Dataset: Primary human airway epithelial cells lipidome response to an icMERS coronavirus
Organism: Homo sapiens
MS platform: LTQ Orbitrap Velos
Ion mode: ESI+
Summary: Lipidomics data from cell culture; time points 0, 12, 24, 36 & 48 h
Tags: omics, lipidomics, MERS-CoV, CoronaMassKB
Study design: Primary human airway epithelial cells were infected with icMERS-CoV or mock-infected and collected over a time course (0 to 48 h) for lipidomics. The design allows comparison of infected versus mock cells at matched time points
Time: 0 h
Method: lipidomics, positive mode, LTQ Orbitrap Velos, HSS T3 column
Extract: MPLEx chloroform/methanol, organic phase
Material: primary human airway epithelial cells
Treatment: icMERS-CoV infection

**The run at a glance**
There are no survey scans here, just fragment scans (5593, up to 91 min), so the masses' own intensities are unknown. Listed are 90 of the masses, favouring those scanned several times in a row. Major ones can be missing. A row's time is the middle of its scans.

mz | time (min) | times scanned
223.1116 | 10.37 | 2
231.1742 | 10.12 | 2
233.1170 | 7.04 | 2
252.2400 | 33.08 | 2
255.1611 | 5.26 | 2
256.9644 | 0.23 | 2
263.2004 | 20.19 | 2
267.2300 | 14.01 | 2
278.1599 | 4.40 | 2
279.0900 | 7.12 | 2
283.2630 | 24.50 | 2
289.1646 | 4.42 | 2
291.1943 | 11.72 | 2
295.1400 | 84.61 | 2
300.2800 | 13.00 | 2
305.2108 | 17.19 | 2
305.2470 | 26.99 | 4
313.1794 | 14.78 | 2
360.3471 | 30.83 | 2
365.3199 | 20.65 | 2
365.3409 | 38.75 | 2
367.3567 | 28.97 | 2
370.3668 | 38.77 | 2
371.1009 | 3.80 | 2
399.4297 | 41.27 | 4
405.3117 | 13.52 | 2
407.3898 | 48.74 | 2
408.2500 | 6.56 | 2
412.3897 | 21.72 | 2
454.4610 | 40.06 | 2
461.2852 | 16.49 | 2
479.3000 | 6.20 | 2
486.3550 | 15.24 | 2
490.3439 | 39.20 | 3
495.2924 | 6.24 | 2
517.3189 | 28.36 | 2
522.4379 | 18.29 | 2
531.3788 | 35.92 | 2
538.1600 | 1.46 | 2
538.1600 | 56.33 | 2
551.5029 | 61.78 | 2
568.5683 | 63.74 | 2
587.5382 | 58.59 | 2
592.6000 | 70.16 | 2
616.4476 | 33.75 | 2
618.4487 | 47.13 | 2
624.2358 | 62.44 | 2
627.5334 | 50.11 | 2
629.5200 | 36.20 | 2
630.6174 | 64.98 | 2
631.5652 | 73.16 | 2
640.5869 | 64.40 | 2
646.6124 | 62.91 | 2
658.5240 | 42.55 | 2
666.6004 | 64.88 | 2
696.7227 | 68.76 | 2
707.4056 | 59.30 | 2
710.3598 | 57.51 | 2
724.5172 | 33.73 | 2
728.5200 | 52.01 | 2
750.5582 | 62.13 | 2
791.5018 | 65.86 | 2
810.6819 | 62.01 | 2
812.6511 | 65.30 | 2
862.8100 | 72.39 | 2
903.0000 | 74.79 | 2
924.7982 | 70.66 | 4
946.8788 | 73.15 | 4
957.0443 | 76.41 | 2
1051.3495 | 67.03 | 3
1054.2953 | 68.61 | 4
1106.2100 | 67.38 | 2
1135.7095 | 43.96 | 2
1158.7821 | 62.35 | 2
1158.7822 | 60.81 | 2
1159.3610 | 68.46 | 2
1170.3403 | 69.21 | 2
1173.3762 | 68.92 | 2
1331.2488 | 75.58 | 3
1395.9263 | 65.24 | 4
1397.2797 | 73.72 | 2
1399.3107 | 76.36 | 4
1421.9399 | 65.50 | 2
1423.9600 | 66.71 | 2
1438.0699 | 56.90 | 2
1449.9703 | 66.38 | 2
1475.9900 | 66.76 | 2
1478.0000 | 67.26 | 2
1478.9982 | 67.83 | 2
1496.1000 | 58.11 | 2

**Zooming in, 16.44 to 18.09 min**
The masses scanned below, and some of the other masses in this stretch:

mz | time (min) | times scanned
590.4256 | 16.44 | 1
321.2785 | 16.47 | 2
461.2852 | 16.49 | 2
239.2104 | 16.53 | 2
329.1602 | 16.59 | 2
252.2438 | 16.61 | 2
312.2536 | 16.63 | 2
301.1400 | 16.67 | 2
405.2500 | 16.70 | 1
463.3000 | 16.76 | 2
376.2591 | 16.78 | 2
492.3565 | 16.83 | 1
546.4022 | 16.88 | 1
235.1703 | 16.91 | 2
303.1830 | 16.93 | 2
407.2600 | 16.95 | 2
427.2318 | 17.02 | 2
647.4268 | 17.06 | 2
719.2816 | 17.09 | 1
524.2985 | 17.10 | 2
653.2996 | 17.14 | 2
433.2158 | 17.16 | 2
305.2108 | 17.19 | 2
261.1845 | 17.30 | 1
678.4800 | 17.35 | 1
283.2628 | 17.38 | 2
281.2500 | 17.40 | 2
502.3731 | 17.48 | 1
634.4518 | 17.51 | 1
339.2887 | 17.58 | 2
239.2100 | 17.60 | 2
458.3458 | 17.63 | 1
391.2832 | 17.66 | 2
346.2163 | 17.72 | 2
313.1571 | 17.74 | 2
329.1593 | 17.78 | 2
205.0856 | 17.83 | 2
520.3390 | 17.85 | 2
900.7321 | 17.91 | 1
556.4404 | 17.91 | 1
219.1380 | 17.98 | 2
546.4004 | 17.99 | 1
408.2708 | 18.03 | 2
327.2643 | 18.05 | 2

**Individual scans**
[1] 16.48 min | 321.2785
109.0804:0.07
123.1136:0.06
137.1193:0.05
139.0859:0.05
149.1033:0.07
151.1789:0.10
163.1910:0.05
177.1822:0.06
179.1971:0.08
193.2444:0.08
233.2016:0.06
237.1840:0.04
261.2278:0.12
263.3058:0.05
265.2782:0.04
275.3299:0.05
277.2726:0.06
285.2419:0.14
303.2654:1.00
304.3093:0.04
The ion is C21H37O2+. A better scan would help confirm this.

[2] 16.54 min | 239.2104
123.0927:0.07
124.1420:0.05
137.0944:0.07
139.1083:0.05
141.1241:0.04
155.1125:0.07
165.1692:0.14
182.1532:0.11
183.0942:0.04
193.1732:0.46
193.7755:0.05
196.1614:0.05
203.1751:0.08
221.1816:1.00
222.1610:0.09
The ion is C14H27N2O+. A better scan would help confirm this. Much of the strong signal is not assigned to this ion.

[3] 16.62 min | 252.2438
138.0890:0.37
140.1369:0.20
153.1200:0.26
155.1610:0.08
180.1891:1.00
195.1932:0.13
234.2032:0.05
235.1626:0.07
The ion is C15H30N3+. A better scan would help confirm this. Much of the strong signal is not assigned to this ion.

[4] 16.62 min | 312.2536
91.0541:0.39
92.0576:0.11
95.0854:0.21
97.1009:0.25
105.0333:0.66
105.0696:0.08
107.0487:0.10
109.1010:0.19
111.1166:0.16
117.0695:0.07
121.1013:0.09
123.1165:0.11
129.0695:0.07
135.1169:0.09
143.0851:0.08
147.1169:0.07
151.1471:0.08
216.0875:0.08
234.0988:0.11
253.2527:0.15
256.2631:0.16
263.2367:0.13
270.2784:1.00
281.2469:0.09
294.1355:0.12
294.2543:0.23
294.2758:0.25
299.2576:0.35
Low-mass fragments fit 135.1169 C10H15+, 123.1165 C9H15+, 121.1013 C9H13+, 111.1166 C8H15+, 109.1010 C8H13+, 105.0696 C8H9+, 97.1009 C7H13+, 95.0854 C7H11+, 91.0541 C7H7+. Often a marker: 91.0541 (benzyl or tropylium); isomers are possible.

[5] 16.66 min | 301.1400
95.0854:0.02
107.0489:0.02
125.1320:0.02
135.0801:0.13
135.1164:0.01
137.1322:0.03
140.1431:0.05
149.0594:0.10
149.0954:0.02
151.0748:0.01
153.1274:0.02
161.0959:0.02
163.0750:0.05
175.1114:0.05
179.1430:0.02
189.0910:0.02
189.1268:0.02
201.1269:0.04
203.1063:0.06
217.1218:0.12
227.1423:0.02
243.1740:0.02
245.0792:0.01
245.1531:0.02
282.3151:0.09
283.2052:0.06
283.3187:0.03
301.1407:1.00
Low-mass fragments fit 153.1274 C10H17O+, 140.1431 C9H18N+, 137.1322 C10H17+, 135.1164 C10H15+, 135.0801 C9H11O+, 125.1320 C9H17+, 107.0489 C7H7O+, 95.0854 C7H11+.

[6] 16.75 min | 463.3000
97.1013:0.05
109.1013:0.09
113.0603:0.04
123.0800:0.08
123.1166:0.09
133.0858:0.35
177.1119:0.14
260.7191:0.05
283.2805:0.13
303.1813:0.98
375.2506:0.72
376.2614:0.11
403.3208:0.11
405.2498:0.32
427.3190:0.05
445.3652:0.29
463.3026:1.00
Low-mass fragments fit 133.0858 C6H13O3+, 123.1166 C9H15+, 109.1013 C8H13+, 97.1013 C7H13+. Often a marker: 133.0858 (polyethylene glycol unit); isomers are possible.

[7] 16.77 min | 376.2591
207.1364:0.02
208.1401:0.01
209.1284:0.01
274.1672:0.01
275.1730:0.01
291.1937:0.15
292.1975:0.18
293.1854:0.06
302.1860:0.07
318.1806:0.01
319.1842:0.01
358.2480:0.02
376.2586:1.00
Best ion formula, uncertain: C21H34N3O3+. Class: Benzene and substituted derivatives.
Annotated peaks:
- 209.1284 C11H17N2O2+
- 293.1854 C16H25N2O3+ loss of C5H9N
- 302.1860 C17H24N3O2+ loss of C4H10O
- 318.1806 C17H24N3O3+ loss of C4H10
- 358.2480 C21H32N3O2+ loss of H2O
- 376.2586 precursor

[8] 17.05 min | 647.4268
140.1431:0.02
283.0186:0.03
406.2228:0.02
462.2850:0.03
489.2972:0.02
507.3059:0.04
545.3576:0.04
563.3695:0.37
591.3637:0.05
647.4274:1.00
Tentative formulas, best first: C36H59N2O8+ 0.42. Losses from the precursor: C4H8 to 591.3637. Low-mass fragments fit 140.1431 C9H18N+.

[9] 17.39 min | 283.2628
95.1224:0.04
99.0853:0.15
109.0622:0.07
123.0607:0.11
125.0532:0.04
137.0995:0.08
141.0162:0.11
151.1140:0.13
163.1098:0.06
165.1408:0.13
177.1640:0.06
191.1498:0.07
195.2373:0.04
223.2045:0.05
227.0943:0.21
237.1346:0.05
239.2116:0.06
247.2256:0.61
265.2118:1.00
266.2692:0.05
Best ion formula, uncertain: C18H35O2+. Much of the strong signal is not assigned to this ion.

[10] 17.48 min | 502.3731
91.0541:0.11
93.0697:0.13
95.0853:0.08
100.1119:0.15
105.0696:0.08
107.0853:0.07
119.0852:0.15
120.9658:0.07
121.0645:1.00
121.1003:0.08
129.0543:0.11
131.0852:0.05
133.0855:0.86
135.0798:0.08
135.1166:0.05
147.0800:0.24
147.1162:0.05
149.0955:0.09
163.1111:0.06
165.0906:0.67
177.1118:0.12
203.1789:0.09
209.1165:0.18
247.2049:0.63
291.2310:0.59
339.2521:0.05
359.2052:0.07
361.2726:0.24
Tentatively CCCCCCCCCc1ccc(OCCOCCOCCOCCOCCOCCO)cc1 (C27H48O7, [M+NH4]+).
Annotated peaks:
- 91.0541 C7H7+
- 93.0697 C7H9+
- 95.0853 C7H11+
- 105.0696 C8H9+
- 107.0853 C8H11+
- 119.0852 C9H11+
- 121.0645 C8H9O+
- 121.1003 C9H13+
- 129.0543 C6H9O3+
- 131.0852 C10H11+
- 135.0798 C9H11O+
- 135.1166 C10H15+
- 147.0800 C10H11O+
- 147.1162 C11H15+
- 149.0955 C10H13O+
- 163.1111 C11H15O+
- 165.0906 C10H13O2+
- 203.1789 C15H23+
- 209.1165 C12H17O3+
- 247.2049 C17H27O+
- 339.2521 C20H35O4+
- 359.2052 C18H31O7+
Possible structures for C27H48O7 [M+NH4]+ (probability):
- CCCCCCCCCc1ccc(OCCOCCOCCOCCOCCOCCO)cc1 60%
- none of these 40%

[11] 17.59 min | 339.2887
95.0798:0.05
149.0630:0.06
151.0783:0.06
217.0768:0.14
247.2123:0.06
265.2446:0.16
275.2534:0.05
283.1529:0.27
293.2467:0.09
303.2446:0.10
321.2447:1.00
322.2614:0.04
The ion is C21H39O3+. A better scan would help confirm this. Much of the strong signal is not assigned to this ion.

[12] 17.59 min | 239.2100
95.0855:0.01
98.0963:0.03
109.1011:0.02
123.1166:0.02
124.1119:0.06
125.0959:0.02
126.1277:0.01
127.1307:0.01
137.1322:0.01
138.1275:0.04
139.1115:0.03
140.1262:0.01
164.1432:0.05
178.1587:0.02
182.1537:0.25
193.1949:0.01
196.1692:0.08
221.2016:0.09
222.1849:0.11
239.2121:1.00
Ion C14H27N2O+, likely [M+H]+ of C14H26N2O; structure open.
Annotated peaks:
- 95.0855 C7H11+
- 98.0963 C6H12N+
- 109.1011 C8H13+
- 123.1166 C9H15+
- 124.1119 C8H14N+
- 125.0959 C8H13O+
- 126.1277 C8H16N+
- 137.1322 C10H17+
- 138.1275 C9H16N+
- 139.1115 C9H15O+
- 164.1432 C11H18N+ loss of C3H9NO
- 178.1587 C12H20N+ loss of C2H7NO
- 182.1537 C11H20NO+ loss of C3H7N
- 196.1692 C12H22NO+ loss of C2H5N
- 221.2016 C14H25N2+ loss of H2O
- 222.1849 C14H24NO+ loss of NH3
- 239.2121 precursor

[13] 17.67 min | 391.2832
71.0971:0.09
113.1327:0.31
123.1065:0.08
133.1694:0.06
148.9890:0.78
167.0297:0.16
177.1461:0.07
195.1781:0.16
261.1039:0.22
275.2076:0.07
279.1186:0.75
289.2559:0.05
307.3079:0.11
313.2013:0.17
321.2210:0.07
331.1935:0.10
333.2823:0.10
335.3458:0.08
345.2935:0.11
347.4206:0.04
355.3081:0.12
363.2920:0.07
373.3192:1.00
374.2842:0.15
Best ion formula, uncertain: C24H39O4+. Much of the strong signal is not assigned to this ion.

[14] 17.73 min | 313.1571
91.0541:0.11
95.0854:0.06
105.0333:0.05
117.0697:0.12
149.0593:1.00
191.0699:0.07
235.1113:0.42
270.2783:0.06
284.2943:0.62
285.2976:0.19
Losses from the precursor: C6H6 to 235.1113. Low-mass fragments fit 117.0697 C9H9+, 95.0854 C7H11+, 91.0541 C7H7+.

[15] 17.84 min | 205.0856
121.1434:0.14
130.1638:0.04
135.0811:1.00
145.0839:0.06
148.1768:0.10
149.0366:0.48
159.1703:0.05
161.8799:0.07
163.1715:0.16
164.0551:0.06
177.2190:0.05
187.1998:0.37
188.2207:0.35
Best ion formula, uncertain: C12H13O3+. Much of the strong signal is not assigned to this ion.

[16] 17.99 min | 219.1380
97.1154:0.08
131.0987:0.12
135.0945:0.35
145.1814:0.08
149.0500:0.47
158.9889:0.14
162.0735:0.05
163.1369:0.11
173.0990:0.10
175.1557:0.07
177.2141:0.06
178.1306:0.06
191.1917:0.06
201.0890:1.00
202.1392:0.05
The ion is C14H19O2+. A better scan would help confirm this. Much of the strong signal is not assigned to this ion.

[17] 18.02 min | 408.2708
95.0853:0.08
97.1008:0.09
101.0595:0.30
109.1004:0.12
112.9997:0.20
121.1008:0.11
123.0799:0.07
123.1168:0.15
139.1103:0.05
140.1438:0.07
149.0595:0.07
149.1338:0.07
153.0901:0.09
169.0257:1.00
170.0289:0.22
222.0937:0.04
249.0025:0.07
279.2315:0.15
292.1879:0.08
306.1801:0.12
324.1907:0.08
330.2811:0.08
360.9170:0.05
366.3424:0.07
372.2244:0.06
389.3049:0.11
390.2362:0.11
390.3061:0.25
Low-mass fragments fit 140.1438 C9H18N+, 123.1168 C9H15+, 121.1008 C9H13+, 109.1004 C8H13+, 101.0595 C5H9O2+, 97.1008 C7H13+, 95.0853 C7H11+.

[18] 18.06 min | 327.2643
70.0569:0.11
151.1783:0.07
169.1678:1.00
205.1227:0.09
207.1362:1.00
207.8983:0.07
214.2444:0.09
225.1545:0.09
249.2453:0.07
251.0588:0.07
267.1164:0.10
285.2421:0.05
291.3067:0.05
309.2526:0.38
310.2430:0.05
Best ion formula, uncertain: C18H35N2O3+. Much of the strong signal is not assigned to this ion.

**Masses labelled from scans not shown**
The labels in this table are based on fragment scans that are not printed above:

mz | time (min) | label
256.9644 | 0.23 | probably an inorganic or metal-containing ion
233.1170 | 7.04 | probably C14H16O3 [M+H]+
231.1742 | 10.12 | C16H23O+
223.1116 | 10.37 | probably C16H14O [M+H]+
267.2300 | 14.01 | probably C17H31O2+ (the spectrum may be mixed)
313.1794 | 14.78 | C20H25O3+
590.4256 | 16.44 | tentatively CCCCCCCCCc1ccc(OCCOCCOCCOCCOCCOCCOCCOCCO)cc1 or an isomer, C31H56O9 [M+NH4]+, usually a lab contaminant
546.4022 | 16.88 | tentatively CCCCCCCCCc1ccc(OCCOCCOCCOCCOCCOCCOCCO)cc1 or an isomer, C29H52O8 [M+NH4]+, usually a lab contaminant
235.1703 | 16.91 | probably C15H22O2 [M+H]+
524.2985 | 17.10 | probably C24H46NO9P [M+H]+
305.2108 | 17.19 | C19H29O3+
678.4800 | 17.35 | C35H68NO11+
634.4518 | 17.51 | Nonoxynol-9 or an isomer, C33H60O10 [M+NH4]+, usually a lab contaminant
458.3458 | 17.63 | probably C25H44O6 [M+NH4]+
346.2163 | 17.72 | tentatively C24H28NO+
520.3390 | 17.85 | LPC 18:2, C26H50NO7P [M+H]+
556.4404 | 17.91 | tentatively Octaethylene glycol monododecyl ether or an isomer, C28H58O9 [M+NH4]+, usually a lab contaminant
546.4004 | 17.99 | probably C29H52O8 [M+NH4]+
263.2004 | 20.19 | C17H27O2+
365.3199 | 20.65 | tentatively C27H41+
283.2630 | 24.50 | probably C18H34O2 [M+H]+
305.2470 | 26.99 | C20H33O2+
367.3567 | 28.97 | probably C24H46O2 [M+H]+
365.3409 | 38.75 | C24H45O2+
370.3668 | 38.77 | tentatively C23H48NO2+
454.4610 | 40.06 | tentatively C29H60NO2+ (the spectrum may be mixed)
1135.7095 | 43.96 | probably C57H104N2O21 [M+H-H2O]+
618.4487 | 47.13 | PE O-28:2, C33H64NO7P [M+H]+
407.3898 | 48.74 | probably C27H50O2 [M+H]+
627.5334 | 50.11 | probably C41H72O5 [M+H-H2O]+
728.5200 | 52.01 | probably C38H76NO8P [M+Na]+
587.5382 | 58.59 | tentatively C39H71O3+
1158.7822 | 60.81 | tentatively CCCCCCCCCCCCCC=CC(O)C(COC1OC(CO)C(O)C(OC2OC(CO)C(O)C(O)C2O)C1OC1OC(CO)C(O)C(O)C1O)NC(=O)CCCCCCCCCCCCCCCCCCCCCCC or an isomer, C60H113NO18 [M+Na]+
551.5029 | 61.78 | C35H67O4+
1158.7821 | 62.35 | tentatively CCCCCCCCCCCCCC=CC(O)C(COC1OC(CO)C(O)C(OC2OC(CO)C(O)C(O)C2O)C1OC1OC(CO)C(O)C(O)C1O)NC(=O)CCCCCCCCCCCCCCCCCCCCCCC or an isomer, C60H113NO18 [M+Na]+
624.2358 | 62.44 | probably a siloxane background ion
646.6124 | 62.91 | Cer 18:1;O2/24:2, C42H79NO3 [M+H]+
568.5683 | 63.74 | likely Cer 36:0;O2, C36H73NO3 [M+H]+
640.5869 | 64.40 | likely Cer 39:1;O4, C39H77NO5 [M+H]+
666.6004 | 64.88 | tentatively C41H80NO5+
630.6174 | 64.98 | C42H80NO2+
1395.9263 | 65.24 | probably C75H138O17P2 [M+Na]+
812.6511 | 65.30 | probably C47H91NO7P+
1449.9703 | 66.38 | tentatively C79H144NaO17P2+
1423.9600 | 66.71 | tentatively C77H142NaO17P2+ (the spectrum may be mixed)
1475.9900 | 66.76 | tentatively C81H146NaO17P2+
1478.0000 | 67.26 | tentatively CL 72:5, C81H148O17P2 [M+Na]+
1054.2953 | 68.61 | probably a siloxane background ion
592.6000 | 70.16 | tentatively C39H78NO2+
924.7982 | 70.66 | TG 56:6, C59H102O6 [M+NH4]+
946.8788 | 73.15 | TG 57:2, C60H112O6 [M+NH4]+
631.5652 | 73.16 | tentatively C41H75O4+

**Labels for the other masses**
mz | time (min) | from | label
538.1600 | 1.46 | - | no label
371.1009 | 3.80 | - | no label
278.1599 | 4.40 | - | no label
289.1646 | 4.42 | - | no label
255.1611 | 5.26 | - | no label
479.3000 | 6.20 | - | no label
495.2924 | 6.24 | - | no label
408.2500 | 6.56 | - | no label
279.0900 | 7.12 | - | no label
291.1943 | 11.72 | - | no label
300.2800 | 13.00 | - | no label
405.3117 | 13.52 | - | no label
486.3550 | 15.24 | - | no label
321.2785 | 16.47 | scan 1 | probably C21H37O2+
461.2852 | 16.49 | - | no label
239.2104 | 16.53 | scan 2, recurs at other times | probably C14H27N2O+ (the spectrum may be mixed) (perhaps background, or a peak's tail)
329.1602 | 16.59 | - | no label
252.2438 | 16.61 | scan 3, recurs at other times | probably C15H30N3+ (the spectrum may be mixed) (perhaps background, or a peak's tail)
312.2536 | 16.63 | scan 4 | no label
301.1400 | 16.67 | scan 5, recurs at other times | no label (perhaps background, or a peak's tail)
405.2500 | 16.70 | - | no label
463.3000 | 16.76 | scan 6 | no label
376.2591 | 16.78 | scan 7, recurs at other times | tentatively C21H34N3O3+ (perhaps background, or a peak's tail)
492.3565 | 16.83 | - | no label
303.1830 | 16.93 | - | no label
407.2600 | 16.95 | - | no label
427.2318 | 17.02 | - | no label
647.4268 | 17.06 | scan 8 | no label
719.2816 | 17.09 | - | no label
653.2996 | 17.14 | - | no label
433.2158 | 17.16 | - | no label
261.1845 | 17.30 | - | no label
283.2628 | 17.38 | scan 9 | tentatively C18H35O2+ (the spectrum may be mixed)
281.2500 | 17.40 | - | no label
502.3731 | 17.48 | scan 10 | tentatively CCCCCCCCCc1ccc(OCCOCCOCCOCCOCCOCCO)cc1, C27H48O7 [M+NH4]+, usually a lab contaminant
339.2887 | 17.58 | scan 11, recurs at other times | probably C21H39O3+ (the spectrum may be mixed) (perhaps background, or a peak's tail)
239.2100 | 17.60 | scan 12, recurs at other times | probably C14H26N2O [M+H]+ (perhaps background, or a peak's tail)
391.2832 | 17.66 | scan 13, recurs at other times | tentatively C24H39O4+ (the spectrum may be mixed) (perhaps background, or a peak's tail)
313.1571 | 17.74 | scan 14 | no label
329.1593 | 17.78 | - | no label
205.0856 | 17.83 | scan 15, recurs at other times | tentatively C12H13O3+ (the spectrum may be mixed) (perhaps background, or a peak's tail)
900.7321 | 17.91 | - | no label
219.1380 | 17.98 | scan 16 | probably C14H19O2+ (the spectrum may be mixed)
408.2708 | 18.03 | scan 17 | no label
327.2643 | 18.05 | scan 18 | tentatively C18H35N2O3+ (the spectrum may be mixed)
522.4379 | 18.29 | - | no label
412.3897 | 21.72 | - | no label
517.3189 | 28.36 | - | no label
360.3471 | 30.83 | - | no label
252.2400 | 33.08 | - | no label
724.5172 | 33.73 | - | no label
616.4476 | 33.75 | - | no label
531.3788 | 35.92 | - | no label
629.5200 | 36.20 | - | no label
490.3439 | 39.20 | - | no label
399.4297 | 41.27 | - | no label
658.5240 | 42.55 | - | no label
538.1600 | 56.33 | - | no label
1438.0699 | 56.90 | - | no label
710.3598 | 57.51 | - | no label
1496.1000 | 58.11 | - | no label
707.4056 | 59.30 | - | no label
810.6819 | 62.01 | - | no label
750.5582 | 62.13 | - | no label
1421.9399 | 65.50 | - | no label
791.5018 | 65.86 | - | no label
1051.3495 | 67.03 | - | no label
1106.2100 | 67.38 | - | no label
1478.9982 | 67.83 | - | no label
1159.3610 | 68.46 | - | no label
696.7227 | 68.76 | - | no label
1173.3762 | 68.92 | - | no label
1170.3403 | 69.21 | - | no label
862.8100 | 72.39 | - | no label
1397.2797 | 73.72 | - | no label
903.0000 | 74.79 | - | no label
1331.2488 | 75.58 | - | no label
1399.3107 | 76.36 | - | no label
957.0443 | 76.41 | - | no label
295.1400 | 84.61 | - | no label